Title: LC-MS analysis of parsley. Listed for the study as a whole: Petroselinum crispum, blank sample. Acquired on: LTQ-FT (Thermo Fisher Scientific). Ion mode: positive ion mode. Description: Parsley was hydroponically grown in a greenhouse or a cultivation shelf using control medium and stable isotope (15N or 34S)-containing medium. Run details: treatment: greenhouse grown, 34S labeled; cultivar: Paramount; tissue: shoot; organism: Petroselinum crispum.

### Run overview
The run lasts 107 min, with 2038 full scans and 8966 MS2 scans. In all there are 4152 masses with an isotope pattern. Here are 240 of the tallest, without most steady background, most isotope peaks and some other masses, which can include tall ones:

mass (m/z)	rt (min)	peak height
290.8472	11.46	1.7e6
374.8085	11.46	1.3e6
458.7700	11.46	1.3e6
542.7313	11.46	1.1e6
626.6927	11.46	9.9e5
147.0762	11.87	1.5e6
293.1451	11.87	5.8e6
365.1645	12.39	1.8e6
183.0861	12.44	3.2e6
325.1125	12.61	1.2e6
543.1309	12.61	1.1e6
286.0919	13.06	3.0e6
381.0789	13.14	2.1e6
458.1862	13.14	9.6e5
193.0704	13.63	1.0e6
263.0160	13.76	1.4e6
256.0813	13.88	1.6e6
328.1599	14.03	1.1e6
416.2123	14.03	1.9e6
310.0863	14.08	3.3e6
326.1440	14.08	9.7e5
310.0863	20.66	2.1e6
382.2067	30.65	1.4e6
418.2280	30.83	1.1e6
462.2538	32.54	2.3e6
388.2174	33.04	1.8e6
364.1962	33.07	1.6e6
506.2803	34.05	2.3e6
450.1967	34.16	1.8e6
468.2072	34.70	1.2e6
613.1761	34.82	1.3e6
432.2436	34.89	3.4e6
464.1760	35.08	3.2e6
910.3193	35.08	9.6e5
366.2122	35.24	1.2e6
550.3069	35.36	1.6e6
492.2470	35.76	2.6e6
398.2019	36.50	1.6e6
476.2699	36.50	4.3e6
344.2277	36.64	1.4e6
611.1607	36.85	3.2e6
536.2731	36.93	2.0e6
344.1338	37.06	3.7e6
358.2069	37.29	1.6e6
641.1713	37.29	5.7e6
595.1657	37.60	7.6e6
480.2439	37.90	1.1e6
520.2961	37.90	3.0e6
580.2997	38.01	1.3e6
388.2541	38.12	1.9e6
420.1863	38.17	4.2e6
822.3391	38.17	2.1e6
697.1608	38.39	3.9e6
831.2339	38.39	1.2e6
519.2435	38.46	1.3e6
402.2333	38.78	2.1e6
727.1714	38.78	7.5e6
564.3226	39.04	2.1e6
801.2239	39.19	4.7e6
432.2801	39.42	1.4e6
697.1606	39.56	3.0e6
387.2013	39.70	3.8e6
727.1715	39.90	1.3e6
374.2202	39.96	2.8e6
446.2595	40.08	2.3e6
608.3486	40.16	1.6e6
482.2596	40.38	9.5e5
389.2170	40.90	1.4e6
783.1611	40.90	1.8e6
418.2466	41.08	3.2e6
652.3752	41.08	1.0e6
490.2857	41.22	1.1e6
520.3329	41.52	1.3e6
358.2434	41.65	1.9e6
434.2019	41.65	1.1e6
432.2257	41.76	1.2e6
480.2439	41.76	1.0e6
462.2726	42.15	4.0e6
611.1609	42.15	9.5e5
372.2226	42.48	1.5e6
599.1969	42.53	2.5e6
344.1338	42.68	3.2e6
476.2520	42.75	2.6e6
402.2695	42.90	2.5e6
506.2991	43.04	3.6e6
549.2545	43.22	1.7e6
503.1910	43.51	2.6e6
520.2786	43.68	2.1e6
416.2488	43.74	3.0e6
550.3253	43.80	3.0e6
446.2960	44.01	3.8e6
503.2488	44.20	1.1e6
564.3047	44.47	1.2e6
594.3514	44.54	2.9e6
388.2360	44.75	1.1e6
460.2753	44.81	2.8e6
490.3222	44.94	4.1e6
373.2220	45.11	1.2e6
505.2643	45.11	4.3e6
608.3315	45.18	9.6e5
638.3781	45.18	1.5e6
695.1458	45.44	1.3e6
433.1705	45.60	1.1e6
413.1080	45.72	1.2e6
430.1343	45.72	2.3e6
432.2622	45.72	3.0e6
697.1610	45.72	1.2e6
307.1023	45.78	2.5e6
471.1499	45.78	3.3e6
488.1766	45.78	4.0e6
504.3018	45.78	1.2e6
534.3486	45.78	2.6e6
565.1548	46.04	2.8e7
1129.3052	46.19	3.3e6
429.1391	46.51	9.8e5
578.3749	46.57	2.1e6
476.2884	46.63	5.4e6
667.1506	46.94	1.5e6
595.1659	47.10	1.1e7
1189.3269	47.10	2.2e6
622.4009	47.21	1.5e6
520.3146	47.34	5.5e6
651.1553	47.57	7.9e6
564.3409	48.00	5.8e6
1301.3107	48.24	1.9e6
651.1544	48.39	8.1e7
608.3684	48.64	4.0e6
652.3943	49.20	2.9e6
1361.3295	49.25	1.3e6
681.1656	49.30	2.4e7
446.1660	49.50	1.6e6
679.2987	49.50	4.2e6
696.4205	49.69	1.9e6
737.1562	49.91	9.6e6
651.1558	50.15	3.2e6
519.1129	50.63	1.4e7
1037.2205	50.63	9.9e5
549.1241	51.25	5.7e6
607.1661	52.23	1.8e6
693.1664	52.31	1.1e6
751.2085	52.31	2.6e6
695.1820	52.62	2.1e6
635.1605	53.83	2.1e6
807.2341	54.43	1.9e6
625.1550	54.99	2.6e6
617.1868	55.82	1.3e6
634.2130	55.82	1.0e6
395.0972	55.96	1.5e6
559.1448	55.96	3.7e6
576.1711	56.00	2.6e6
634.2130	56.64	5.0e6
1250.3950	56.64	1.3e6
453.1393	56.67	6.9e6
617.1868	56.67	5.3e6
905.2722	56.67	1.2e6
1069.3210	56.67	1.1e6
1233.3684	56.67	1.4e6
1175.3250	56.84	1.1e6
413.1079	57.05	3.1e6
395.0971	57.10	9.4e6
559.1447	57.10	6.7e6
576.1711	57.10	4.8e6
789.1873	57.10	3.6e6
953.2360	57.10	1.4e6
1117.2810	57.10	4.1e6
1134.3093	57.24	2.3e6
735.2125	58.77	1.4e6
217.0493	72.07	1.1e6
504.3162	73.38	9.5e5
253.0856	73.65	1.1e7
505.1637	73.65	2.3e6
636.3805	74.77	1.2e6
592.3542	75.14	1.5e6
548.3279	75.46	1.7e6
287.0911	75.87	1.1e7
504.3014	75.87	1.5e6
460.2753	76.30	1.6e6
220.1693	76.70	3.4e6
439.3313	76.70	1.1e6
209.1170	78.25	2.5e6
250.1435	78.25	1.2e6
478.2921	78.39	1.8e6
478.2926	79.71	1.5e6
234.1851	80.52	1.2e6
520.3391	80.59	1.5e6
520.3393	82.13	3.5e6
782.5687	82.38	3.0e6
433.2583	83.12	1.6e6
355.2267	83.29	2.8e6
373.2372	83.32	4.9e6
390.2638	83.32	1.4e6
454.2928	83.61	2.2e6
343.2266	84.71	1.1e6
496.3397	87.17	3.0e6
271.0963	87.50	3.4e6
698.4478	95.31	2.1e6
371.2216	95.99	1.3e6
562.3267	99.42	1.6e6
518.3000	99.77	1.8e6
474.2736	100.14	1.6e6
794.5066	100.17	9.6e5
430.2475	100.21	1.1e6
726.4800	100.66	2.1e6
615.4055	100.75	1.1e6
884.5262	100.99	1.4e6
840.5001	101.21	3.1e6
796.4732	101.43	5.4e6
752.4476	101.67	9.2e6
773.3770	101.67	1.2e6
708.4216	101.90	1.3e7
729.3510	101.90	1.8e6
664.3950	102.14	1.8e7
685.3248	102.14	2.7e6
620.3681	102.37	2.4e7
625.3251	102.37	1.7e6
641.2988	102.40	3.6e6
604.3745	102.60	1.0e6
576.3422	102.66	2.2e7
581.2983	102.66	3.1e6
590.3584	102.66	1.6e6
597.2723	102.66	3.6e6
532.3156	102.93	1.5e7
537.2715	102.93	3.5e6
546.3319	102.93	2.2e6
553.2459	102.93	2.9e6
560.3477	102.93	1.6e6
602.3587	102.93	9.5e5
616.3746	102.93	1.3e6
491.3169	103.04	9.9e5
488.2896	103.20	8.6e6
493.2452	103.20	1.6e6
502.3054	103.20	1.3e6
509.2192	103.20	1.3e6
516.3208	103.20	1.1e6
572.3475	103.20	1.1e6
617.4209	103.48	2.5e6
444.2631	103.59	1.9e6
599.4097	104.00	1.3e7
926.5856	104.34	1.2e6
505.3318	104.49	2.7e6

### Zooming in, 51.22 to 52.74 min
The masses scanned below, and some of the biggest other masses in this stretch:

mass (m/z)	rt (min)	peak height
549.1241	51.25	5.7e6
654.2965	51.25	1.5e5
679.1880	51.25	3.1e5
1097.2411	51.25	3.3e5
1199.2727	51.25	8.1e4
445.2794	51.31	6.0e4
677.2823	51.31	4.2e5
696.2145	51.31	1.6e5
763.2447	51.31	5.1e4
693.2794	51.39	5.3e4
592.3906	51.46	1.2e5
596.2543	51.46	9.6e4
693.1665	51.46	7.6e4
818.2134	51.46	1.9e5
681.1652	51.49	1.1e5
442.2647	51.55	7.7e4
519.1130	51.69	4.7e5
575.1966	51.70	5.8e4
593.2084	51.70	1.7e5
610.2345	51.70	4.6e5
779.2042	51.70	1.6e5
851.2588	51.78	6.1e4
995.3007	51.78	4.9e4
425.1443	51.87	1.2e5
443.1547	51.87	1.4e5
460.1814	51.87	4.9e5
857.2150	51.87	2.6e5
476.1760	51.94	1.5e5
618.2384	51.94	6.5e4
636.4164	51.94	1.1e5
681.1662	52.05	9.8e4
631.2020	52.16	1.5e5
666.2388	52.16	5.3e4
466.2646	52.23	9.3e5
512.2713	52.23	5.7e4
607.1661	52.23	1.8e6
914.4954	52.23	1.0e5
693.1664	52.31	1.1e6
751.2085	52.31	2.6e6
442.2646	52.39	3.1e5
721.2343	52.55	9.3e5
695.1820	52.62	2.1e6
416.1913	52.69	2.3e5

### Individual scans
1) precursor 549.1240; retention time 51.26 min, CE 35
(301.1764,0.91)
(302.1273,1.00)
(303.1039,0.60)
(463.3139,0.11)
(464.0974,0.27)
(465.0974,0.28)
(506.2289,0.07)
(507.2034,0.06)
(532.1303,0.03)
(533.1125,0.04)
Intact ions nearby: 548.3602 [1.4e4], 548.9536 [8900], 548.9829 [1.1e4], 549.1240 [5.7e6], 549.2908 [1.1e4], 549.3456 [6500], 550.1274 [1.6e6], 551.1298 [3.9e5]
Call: Ion formula probably C25H25O14+. A better scan would help confirm this.

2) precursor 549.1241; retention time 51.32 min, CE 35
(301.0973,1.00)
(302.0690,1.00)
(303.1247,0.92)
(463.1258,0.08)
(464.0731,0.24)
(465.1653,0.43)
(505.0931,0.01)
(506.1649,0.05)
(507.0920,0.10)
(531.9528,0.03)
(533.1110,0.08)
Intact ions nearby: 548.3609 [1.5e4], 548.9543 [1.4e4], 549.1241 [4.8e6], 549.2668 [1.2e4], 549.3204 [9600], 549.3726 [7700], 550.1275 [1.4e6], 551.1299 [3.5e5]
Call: Ion formula probably C25H25O14+. A better scan would help confirm this.

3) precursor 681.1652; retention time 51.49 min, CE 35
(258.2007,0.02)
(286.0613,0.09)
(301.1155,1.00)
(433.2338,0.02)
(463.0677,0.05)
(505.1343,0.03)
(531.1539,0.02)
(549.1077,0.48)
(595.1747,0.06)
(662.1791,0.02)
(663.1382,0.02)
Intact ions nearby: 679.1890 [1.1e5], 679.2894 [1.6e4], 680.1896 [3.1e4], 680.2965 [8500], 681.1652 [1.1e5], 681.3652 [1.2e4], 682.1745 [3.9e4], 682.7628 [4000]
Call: Tentative formulas, best first: C24H34N4O17P+ 0.15.

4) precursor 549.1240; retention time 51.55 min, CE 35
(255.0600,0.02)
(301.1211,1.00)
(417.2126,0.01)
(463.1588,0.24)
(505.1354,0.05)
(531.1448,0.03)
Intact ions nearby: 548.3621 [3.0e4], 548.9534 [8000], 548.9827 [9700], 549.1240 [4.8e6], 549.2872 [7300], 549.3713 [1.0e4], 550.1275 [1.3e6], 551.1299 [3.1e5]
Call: Ion formula probably C25H25O14+. A better scan would help confirm this. Confidence 0.86.
Peak formulas, by exact mass:
- 301.1211 C21H17O2+
- 505.1354 C24H25O12+
Chance of each structure:
- Peonidin 3-(6''-malonyl-glucoside), COc1cc(-c2[o+]c3cc(O)cc(O)c3cc2OC2OC(COC(=O)CC(=O)O)C(O)C(O)C2O)ccc1O as [M]+ (0.15)
- Chrysoeriol 7-O-(6''-malonyl-glucoside), COc1cc(-c2cc(=O)c3c(O)cc(OC4OC(COC(=O)CC(=O)O)C(O)C(O)C4O)cc3o2)ccc1O as [M+H]+ (0.06)
- COc1c(OC2OC(COC(=O)CC(=O)O)C(O)C(O)C2O)cc2oc(-c3ccc(O)cc3)cc(=O)c2c1O as [M+H]+ (0.05)
- Luteolin 4'-methyl ether 7-(6''-malonylglucoside), COc1ccc(-c2cc(=O)c3c(O)cc(OC4OC(COC(=O)CC(=O)O)C(O)C(O)C4O)cc3o2)cc1O as [M+H]+ (0.05)
- none of these (0.69)

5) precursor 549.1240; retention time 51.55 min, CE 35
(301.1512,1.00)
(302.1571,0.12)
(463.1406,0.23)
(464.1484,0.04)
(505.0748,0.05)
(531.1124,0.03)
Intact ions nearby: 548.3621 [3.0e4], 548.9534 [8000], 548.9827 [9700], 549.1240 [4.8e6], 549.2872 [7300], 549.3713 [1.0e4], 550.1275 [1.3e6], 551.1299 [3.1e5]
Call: Ion formula probably C25H25O14+. A better scan would help confirm this.

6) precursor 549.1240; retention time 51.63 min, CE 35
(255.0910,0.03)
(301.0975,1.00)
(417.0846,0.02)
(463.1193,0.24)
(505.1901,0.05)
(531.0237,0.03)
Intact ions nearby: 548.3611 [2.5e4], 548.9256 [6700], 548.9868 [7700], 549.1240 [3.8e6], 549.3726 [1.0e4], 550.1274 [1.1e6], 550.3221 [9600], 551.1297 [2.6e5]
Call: Ion formula probably C25H25O14+. A better scan would help confirm this. Some main peaks are unassigned, so the spectrum may be mixed.

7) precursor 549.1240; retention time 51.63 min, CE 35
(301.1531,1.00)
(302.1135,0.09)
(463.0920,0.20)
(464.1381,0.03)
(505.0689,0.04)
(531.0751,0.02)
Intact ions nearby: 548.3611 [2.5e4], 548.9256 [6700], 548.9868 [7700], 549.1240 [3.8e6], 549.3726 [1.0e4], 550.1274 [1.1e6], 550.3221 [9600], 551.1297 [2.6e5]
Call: Ion formula probably C25H25O14+. A better scan would help confirm this. Some main peaks are unassigned, so the spectrum may be mixed.

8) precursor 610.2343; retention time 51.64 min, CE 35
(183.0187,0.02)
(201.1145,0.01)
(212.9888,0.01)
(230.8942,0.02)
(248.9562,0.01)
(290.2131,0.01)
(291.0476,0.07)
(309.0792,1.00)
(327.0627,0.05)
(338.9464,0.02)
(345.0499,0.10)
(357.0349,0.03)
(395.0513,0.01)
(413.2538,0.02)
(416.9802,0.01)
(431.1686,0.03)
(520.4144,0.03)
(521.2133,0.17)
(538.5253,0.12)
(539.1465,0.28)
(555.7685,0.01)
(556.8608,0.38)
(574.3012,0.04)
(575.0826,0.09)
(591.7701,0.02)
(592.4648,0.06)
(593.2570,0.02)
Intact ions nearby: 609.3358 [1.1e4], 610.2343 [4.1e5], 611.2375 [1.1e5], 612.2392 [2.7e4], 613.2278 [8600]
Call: Ion formula probably C25H40NO16+. Confidence 0.76.
Peak formulas, by exact mass:
- 309.0792 C21H11NO2+•
- 539.1465 C20H29NO16+•

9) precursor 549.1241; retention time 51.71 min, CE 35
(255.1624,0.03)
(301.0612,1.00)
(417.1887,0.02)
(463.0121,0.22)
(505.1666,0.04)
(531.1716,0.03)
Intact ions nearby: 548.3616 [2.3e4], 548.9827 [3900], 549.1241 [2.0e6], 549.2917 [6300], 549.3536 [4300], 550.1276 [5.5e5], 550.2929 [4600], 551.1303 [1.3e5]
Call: Ion formula probably C25H25O14+. A better scan would help confirm this. Some main peaks are unassigned, so the spectrum may be mixed.

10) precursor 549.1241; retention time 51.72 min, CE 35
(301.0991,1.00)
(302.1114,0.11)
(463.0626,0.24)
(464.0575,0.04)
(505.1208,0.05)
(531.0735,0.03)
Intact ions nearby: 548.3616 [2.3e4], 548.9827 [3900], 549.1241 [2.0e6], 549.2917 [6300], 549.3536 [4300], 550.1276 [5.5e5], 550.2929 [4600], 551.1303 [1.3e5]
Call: Ion formula probably C25H25O14+. A better scan would help confirm this.

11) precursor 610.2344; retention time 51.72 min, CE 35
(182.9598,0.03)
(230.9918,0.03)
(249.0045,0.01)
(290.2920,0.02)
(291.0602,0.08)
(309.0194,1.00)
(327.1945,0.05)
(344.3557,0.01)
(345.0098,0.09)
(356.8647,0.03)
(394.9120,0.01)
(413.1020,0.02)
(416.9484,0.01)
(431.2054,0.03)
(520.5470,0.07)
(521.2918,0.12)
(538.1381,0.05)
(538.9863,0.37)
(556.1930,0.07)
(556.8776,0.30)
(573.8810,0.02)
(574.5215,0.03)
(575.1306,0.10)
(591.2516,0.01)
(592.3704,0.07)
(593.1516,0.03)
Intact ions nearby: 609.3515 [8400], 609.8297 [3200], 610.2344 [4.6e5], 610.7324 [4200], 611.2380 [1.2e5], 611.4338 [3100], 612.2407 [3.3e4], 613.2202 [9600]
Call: Ion formula probably C25H40NO16+. A better scan would help confirm this. Confidence 0.75.
Peak formulas, by exact mass:
- 327.1945 C21H27O3+
- 538.1381 C20H28NO16+

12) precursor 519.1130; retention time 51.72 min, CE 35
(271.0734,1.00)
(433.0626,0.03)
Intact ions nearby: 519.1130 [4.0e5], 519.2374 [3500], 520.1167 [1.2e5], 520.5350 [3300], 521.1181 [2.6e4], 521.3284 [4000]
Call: Ion formula probably C24H23O13+. A better scan would help confirm this.

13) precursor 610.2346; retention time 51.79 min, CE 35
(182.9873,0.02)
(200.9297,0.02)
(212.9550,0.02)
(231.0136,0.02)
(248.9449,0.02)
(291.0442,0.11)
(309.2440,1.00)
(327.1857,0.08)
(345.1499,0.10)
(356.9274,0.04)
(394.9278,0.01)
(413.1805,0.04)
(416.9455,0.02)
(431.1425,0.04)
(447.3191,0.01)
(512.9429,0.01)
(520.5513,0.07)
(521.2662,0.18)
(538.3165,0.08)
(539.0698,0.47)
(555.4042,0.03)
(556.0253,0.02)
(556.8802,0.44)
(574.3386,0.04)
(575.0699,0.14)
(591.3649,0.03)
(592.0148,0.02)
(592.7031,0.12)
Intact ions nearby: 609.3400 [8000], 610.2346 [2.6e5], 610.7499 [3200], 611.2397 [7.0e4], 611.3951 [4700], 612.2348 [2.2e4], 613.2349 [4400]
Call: Ion formula probably C25H40NO16+. A better scan would help confirm this. Some main peaks are unassigned, so the spectrum may be mixed.

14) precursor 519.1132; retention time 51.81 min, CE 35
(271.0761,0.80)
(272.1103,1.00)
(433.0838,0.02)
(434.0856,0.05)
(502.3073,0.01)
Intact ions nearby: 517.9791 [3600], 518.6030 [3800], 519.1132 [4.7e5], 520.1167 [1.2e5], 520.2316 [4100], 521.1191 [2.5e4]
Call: Ion formula probably C24H23O13+. A better scan would help confirm this.

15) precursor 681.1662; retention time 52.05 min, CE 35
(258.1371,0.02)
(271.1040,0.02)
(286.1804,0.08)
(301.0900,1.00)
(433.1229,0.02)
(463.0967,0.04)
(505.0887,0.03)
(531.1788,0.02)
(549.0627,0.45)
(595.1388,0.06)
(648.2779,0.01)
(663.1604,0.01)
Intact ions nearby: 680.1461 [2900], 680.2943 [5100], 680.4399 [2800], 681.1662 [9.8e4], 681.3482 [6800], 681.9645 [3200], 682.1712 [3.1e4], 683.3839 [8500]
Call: Ion formula probably C30H33O18+. A better scan would help confirm this.

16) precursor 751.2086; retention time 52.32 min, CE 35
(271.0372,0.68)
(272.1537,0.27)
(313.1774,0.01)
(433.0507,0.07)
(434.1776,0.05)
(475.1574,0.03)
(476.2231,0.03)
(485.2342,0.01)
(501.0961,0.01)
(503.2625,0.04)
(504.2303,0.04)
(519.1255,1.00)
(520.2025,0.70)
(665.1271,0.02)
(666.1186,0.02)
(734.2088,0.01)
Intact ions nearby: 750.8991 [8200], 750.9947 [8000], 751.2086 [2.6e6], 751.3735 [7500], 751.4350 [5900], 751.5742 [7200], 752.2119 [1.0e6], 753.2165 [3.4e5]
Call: Tentative formulas, best first: C26H45N2O19P2+ 0.12.

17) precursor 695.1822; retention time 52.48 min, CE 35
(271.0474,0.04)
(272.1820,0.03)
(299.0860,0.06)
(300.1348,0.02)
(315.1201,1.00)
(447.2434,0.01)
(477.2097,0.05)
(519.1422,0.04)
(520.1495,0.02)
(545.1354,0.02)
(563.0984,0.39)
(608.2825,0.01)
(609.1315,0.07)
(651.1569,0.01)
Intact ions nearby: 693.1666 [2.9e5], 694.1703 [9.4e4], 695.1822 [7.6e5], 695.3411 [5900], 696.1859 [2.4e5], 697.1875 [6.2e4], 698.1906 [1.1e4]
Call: Tentative formulas, best first: C23H41N2O18P2+ 0.26.

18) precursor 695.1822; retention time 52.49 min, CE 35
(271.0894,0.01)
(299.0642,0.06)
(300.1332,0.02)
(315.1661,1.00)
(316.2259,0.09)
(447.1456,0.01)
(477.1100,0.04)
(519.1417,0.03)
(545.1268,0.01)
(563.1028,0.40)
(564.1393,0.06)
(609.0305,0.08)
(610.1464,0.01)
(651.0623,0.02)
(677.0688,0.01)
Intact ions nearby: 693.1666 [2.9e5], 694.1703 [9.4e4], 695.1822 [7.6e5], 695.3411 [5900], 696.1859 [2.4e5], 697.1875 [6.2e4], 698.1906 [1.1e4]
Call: Tentative formulas, best first: C32H31N4O14+ 0.09.

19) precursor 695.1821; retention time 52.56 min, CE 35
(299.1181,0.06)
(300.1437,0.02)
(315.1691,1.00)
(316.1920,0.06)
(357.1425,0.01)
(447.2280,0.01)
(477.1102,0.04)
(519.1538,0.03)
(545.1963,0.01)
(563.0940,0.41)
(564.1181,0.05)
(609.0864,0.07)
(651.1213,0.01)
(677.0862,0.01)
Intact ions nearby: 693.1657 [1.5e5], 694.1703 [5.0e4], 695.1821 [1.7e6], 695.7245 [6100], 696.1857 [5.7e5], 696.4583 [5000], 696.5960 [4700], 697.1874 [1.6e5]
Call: Tentative formulas, best first: C32H31N4O14+ 0.08.

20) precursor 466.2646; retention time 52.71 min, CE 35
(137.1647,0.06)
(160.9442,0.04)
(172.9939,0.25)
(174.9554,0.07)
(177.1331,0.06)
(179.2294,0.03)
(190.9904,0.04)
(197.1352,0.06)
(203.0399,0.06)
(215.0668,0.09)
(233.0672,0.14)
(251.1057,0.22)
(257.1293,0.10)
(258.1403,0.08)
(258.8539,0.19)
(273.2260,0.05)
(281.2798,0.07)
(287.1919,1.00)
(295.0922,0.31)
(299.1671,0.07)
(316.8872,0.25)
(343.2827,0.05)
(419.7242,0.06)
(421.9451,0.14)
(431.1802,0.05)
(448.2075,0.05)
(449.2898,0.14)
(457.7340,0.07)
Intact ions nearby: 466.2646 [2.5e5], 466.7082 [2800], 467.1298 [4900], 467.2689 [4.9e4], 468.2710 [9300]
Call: Ion formula probably C21H40NO10+.

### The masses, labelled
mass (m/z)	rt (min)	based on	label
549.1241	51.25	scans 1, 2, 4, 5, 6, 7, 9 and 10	tentatively C25H25O14+
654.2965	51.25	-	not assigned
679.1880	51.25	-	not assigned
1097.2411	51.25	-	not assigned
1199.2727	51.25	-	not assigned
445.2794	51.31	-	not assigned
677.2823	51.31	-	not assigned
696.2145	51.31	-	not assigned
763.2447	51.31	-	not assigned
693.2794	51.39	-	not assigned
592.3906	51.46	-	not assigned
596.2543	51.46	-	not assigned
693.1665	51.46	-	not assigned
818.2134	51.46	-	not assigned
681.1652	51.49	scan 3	not assigned
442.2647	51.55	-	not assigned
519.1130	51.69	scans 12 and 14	tentatively C24H23O13+
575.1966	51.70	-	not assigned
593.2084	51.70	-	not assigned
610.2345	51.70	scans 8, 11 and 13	tentatively C25H40NO16+
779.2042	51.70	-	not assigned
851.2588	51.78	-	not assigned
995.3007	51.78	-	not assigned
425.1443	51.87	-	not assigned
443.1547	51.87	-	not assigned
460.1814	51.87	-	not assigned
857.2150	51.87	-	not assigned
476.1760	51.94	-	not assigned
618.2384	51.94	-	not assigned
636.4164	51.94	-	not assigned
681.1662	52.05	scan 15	tentatively C30H33O18+
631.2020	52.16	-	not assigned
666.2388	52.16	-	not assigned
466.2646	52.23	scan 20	tentatively C21H40NO10+
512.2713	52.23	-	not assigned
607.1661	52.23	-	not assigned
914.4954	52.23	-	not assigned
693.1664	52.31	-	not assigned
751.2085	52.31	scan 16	not assigned
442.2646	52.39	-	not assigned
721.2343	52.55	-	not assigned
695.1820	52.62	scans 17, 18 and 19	not assigned
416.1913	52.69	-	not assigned